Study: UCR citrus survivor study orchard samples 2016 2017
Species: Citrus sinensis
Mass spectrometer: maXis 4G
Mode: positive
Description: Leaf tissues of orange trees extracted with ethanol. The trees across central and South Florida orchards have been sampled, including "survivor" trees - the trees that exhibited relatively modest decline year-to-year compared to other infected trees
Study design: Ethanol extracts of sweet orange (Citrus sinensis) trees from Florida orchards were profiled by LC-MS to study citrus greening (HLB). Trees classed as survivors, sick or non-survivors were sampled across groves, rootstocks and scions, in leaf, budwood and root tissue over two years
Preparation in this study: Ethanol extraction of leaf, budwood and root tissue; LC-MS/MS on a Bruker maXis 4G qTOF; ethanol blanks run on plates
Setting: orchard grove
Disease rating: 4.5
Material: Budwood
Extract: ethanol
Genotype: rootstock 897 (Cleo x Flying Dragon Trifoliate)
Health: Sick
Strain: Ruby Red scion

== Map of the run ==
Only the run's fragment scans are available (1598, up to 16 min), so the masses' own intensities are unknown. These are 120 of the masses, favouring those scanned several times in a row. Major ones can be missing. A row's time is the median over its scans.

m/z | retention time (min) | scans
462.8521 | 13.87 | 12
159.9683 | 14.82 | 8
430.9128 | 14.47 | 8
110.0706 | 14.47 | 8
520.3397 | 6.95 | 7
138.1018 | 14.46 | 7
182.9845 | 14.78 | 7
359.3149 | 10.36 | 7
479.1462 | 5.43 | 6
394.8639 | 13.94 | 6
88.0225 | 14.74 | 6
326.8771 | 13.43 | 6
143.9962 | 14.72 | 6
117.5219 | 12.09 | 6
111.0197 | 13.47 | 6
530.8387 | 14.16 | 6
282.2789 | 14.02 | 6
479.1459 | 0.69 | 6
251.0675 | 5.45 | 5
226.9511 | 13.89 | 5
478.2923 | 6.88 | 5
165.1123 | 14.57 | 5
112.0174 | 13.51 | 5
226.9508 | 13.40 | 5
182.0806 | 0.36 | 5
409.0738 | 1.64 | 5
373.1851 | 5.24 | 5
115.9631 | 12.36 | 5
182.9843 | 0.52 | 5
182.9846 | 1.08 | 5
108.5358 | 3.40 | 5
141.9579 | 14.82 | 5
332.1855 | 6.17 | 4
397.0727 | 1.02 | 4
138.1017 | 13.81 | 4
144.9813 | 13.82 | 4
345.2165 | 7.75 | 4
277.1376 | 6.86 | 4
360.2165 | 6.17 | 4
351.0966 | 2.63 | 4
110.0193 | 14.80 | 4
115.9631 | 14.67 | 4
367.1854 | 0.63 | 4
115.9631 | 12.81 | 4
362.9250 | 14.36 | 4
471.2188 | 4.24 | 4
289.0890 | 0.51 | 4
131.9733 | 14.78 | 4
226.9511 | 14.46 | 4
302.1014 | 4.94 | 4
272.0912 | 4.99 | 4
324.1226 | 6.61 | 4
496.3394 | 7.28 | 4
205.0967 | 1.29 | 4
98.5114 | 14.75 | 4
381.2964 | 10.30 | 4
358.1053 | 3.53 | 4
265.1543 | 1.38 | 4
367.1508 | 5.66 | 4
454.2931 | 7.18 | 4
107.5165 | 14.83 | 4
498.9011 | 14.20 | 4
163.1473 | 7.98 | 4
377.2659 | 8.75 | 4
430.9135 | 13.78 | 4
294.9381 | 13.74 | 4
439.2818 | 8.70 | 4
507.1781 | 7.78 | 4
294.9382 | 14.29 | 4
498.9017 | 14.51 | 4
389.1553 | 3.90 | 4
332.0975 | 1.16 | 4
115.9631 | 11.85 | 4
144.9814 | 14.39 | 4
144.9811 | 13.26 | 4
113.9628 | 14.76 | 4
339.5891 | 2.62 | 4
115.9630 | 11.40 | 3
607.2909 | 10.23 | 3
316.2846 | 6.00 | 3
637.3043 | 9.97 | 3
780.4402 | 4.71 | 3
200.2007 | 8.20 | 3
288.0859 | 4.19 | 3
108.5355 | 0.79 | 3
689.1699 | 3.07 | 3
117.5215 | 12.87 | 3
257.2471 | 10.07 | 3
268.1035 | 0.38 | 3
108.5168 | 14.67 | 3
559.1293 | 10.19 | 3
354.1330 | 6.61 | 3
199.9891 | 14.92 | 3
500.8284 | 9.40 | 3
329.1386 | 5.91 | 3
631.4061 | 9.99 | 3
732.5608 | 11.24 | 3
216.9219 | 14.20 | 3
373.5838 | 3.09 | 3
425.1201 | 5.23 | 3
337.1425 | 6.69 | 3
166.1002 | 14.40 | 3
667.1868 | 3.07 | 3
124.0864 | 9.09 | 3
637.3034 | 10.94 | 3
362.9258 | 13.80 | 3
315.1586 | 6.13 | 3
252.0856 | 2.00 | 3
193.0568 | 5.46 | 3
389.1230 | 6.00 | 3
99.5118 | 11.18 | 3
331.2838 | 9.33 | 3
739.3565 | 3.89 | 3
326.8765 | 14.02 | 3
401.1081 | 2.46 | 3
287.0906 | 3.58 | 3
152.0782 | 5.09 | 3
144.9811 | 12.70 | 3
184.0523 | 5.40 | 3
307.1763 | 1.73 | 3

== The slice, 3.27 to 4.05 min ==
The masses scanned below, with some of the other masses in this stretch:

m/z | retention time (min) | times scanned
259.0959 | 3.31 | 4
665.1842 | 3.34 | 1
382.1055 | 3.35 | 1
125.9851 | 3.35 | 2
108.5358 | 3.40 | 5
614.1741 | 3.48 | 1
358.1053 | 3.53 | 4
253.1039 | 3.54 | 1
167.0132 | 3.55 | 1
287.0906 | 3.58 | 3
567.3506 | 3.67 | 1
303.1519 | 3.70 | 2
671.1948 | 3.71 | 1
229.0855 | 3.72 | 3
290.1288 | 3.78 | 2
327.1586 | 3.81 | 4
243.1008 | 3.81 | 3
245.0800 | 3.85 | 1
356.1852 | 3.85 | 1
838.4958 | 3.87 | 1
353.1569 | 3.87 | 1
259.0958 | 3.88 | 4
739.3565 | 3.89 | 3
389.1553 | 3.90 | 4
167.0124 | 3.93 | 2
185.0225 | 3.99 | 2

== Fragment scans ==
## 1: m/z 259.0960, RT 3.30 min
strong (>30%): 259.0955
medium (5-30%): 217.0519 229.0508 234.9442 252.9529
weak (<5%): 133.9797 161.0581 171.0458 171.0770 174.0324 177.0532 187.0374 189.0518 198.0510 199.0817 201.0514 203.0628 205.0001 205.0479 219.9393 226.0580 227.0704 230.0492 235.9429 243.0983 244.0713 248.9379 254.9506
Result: Ion formula probably C15H15O4+.

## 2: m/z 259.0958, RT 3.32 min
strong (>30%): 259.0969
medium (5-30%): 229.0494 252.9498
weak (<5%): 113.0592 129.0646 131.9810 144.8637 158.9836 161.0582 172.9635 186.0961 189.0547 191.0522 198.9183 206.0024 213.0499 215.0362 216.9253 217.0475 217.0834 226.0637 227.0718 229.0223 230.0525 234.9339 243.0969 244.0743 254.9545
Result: Composition C15H15O4+; not identified further.

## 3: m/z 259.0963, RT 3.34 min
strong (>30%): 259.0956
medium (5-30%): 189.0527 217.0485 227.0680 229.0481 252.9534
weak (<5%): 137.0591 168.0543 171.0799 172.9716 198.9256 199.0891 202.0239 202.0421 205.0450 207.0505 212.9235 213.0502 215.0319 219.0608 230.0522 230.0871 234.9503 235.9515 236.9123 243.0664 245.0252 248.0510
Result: Composition C15H15O4+; not identified further. (p = 1.00). Class: Coumarins and derivatives.
Fragment ions:
259.0956 = C15H15O4+ (precursor)
243.0664 = C14H11O4+ (loss of CH4)
229.0481 = C13H9O4+ (loss of C2H6)
227.0680 = C14H11O3+ (loss of CH4O)
217.0485 = C12H9O4+ (loss of C3H6)
215.0319 = C12H7O4+ (loss of C3H8)
189.0527 = C11H9O3+ (loss of C4H6O)
171.0799 = C12H11O+ (loss of C3H4O3)
137.0591 = C8H9O2+
Chance of each structure for C15H14O4 [M+H]+:
Xanthoxyletin, COc1c2c(cc3oc(=O)ccc13)OC(C)(C)C=C2, p=0.10
not listed, p=0.90

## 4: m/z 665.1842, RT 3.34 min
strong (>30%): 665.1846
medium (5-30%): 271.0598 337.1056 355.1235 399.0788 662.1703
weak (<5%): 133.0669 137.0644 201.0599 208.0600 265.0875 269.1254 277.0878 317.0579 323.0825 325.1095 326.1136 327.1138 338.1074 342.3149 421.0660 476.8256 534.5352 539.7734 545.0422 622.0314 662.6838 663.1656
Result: Composition C32H34NaO14+; not identified further. Another ion of the same compound would help confirm this. (p = 0.91).
Fragment ions:
665.1846 = C32H34NaO14+ (precursor)
399.0788 = C13H19O14+
271.0598 = C15H11O5+
201.0599 = C5H13O8+

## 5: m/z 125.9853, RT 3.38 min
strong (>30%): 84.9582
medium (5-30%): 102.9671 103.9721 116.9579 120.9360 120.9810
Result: Likely calcium adduct ion: CaC3H4NO2+. (p = 0.89)

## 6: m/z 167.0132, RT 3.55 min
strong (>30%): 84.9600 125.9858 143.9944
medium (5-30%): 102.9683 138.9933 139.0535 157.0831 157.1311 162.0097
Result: Likely inorganic or metal-containing ion. (p = 0.80)

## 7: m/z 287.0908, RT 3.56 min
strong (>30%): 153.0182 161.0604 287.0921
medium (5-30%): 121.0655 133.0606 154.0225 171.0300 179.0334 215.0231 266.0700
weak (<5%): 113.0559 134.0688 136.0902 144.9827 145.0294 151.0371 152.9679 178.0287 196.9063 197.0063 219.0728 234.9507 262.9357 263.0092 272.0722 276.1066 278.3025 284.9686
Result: Tentatively isosakuranetin, COc1ccc(C2CC(=O)c3c(O)cc(O)cc3O2)cc1 or a related isomer (C16H14O5, [M+H]+). A better scan would help confirm this. (p = 0.51).
Fragment ions:
287.0921 = C16H15O5+ (precursor)
179.0334 = C9H7O4+
171.0300 = C7H7O5+
161.0604 = C10H9O2+
153.0182 = C7H5O4+
121.0655 = C8H9O+
Chance of each structure for C16H14O5 [M+H]+:
isosakuranetin, COc1ccc(C2CC(=O)c3c(O)cc(O)cc3O2)cc1, p=0.31
not listed, p=0.69

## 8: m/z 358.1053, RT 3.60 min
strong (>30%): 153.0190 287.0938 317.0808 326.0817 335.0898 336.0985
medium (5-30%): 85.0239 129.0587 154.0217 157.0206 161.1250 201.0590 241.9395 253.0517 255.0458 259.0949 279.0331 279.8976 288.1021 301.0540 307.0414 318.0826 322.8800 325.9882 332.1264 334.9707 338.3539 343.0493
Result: Ion formula probably C17H17ClN5O2+. Much of the strong signal is not assigned to this ion.

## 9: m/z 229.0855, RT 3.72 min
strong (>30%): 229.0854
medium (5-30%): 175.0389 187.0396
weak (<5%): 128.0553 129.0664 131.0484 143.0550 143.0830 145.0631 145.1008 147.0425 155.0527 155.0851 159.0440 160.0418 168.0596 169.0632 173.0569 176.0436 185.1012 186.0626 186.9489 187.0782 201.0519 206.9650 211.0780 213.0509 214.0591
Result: Ion C14H13O3+, likely [M+H]+ of C14H12O3; structure open. (p = 0.94).
Fragment ions:
229.0854 = C14H13O3+ (precursor)
187.0396 = C11H7O3+ (loss of C3H6)
175.0389 = C10H7O3+ (loss of C4H6)
169.0632 = C12H9O+ (loss of C2H4O2)
159.0440 = C10H7O2+ (loss of C4H6O)
155.0851 = C12H11+ (loss of C2H2O3)
147.0425 = C9H7O2+ (loss of C5H6O)
145.1008 = C11H13+ (loss of C3O3)
131.0484 = C9H7O+ (loss of C5H6O2)
Chance of each structure for C14H12O3 [M+H]+:
Seselin, CC1(C)C=Cc2c(ccc3ccc(=O)oc23)O1, p=0.19
Xanthyletin, CC1(C)C=Cc2cc3ccc(=O)oc3cc2O1, p=0.11
not listed, p=0.70

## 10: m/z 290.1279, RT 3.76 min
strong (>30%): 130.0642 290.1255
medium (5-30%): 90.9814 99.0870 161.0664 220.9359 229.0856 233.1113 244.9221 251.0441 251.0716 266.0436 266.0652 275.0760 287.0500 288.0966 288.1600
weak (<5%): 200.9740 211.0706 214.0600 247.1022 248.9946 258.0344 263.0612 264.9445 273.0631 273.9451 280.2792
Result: Ion formula probably C18H16N3O+. A better scan would help confirm this.

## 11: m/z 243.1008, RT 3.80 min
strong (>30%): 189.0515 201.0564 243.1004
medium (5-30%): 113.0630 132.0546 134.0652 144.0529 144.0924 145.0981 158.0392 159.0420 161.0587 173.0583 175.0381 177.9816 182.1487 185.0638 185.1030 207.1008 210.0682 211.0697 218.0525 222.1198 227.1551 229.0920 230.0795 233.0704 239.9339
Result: Ion formula probably C15H15O3+.

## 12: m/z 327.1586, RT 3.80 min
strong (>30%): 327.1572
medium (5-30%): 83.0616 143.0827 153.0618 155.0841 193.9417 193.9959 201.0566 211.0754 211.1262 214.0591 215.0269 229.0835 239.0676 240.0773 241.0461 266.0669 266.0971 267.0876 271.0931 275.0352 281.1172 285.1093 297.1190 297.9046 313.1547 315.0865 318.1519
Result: Ion formula probably C20H23O4+.

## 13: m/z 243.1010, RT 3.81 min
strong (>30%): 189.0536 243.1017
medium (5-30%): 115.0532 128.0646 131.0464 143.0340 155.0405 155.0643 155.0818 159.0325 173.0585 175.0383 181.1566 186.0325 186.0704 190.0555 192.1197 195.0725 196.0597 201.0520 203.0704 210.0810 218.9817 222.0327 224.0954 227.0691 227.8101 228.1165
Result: Ion C15H15O3+, likely [M+H]+ of C15H14O3; structure open.

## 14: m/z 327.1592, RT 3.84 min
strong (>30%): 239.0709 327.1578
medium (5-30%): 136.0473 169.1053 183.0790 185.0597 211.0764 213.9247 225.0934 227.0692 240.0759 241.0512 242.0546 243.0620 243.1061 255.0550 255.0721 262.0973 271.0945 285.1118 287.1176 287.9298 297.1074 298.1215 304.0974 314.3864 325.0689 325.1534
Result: Ion C20H23O4+, likely [M+H]+ of C20H22O4; structure open.

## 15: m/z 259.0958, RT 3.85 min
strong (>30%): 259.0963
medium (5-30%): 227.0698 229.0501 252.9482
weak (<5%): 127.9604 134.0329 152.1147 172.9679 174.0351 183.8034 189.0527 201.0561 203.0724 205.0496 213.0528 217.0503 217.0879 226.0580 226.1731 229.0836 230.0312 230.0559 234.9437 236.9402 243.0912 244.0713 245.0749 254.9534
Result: Composition C15H15O4+; not identified further.

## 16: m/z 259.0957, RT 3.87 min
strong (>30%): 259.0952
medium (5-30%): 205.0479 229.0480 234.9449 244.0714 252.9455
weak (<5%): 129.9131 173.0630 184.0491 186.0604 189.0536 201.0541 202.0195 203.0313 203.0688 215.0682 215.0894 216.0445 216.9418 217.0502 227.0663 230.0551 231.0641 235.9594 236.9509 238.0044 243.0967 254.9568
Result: Composition C15H15O4+; not identified further. (p = 0.97).
Fragment ions:
259.0952 = C15H15O4+ (precursor)
231.0641 = C13H11O4+ (loss of C2H4)
229.0480 = C13H9O4+ (loss of C2H6)
217.0502 = C12H9O4+ (loss of C3H6)
215.0682 = C13H11O3+ (loss of C2H4O)
205.0479 = C11H9O4+ (loss of C4H6)
203.0688 = C12H11O3+ (loss of C3H4O)
201.0541 = C12H9O3+ (loss of C3H6O)
189.0536 = C11H9O3+ (loss of C4H6O)
Chance of each structure for C15H14O4 [M+H]+:
4-methoxy-8,8-dimethylpyrano[2,3-f]chromen-2-one, COc1cc(=O)oc2c3c(ccc12)OC(C)(C)C=C3, p=0.06
5-Methoxyseselin, COc1cc2c(c3oc(=O)ccc13)C=CC(C)(C)O2, p=0.06
not listed, p=0.88

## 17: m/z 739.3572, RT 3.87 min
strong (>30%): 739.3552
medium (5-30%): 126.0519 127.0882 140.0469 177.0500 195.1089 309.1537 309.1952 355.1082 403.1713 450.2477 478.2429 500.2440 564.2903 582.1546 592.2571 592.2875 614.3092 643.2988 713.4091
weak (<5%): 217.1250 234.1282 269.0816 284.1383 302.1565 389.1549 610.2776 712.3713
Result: Ion formula probably C39H47N8O7+. A better scan would help confirm this. (p = 0.74).
Fragment ions:
739.3552 = C39H47N8O7+ (precursor)
592.2571 = C34H34N5O5+
309.1952 = C20H25N2O+
302.1565 = C10H20N7O4+
284.1383 = C16H18N3O2+
234.1282 = C17H16N+
177.0500 = C5H9N2O5+

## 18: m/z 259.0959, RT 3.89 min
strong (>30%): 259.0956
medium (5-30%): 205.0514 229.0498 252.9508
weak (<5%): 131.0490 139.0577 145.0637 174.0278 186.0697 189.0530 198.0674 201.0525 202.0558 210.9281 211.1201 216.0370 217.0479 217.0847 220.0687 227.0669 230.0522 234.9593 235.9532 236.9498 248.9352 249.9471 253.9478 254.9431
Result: Composition C15H15O4+; not identified further. (p = 0.97).
Fragment ions:
259.0956 = C15H15O4+ (precursor)
229.0498 = C13H9O4+ (loss of C2H6)
217.0847 = C13H13O3+ (loss of C2H2O)
217.0479 = C12H9O4+ (loss of C3H6)
201.0525 = C12H9O3+ (loss of C3H6O)
189.0530 = C11H9O3+ (loss of C4H6O)
145.0637 = C10H9O+
131.0490 = C9H7O+
Chance of each structure for C15H14O4 [M+H]+:
5-Methoxyseselin, COc1cc2c(c3oc(=O)ccc13)C=CC(C)(C)O2, p=0.10
4-methoxy-8,8-dimethylpyrano[2,3-f]chromen-2-one, COc1cc(=O)oc2c3c(ccc12)OC(C)(C)C=C3, p=0.08
Alloxanthoxyletin, COc1cc2oc(=O)ccc2c2c1C=CC(C)(C)O2, p=0.04
not listed, p=0.78

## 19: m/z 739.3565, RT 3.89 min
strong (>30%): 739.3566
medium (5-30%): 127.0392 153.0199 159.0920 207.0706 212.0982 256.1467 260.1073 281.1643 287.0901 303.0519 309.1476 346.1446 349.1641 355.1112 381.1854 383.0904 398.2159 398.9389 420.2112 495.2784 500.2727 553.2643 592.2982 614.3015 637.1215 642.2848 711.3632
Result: Ion formula probably C39H47N8O7+. A better scan would help confirm this. (p = 0.74).
Fragment ions:
739.3566 = C39H47N8O7+ (precursor)
711.3632 = C38H47N8O6+ (loss of CO)
642.2848 = C37H36N7O4+
614.3015 = C34H40N5O6+
281.1643 = C18H21N2O+
260.1073 = C18H14NO+
159.0920 = C10H11N2+
127.0392 = C6H7O3+

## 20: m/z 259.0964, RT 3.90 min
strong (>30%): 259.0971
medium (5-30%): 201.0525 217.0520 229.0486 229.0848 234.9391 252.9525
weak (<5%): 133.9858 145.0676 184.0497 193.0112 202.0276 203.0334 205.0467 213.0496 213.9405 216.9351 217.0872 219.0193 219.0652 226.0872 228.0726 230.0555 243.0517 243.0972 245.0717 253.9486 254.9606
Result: Composition C15H15O4+; not identified further. (p = 0.97).
Fragment ions:
259.0971 = C15H15O4+ (precursor)
229.0848 = C14H13O3+ (loss of CH2O)
229.0486 = C13H9O4+ (loss of C2H6)
219.0652 = C12H11O4+ (loss of C3H4)
217.0872 = C13H13O3+ (loss of C2H2O)
203.0334 = C11H7O4+ (loss of C4H8)
201.0525 = C12H9O3+ (loss of C3H6O)
Chance of each structure for C15H14O4 [M+H]+:
Xanthoxyletin, COc1c2c(cc3oc(=O)ccc13)OC(C)(C)C=C2, p=0.09
4-methoxy-8,8-dimethylpyrano[2,3-f]chromen-2-one, COc1cc(=O)oc2c3c(ccc12)OC(C)(C)C=C3, p=0.09
not listed, p=0.82

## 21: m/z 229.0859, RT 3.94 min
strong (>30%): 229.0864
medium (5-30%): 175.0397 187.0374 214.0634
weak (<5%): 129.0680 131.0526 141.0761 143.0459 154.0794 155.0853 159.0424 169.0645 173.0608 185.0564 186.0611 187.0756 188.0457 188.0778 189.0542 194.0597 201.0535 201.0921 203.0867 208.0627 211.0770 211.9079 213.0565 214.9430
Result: Composition C14H13O3+; not identified further. (p = 1.00).
Fragment ions:
229.0864 = C14H13O3+ (precursor)
201.0921 = C13H13O2+ (loss of CO)
201.0535 = C12H9O3+ (loss of C2H4)
189.0542 = C11H9O3+ (loss of C3H4)
187.0756 = C12H11O2+ (loss of C2H2O)
187.0374 = C11H7O3+ (loss of C3H6)
175.0397 = C10H7O3+ (loss of C4H6)
173.0608 = C11H9O2+ (loss of C3H4O)
169.0645 = C12H9O+ (loss of C2H4O2)
159.0424 = C10H7O2+ (loss of C4H6O)
155.0853 = C12H11+ (loss of C2H2O3)

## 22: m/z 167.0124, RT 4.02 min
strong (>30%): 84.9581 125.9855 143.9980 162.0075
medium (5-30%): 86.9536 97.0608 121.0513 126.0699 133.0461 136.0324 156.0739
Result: Likely calcium adduct ion: CaC5H7N2O2+. A better scan would help confirm this. (p = 0.82)

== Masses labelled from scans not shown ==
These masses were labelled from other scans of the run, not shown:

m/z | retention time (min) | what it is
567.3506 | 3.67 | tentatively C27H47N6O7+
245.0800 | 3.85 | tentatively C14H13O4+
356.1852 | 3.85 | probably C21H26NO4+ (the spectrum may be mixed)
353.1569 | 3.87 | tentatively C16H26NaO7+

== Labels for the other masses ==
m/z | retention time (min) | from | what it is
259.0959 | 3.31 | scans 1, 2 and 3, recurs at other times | tentatively C15H15O4+ (perhaps background, or a peak's tail)
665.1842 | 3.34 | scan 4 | probably C32H34NaO14+
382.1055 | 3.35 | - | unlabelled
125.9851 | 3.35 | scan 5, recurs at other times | probably a calcium adduct ion (perhaps background, or a peak's tail)
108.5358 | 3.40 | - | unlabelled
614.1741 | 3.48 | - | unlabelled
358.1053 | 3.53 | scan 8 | tentatively C17H17ClN5O2+ (the spectrum may be mixed)
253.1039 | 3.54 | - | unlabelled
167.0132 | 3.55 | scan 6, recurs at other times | probably an inorganic or metal-containing ion (perhaps background, or a peak's tail)
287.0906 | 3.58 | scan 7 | tentatively isosakuranetin or an isomer, C16H14O5 [M+H]+
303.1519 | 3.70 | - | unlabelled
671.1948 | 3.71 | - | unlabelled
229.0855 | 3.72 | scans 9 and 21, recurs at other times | probably C14H12O3 [M+H]+ (perhaps background, or a peak's tail)
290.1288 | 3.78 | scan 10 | tentatively C18H16N3O+
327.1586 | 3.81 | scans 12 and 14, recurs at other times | probably C20H22O4 [M+H]+ (perhaps background, or a peak's tail)
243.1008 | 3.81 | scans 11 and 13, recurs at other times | probably C15H14O3 [M+H]+ (perhaps background, or a peak's tail)
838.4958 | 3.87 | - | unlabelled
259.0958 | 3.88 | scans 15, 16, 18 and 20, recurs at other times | probably C15H15O4+ (perhaps background, or a peak's tail)
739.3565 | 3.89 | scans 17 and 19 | tentatively C39H47N8O7+
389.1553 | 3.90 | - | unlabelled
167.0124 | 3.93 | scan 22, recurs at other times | probably a calcium adduct ion (perhaps background, or a peak's tail)
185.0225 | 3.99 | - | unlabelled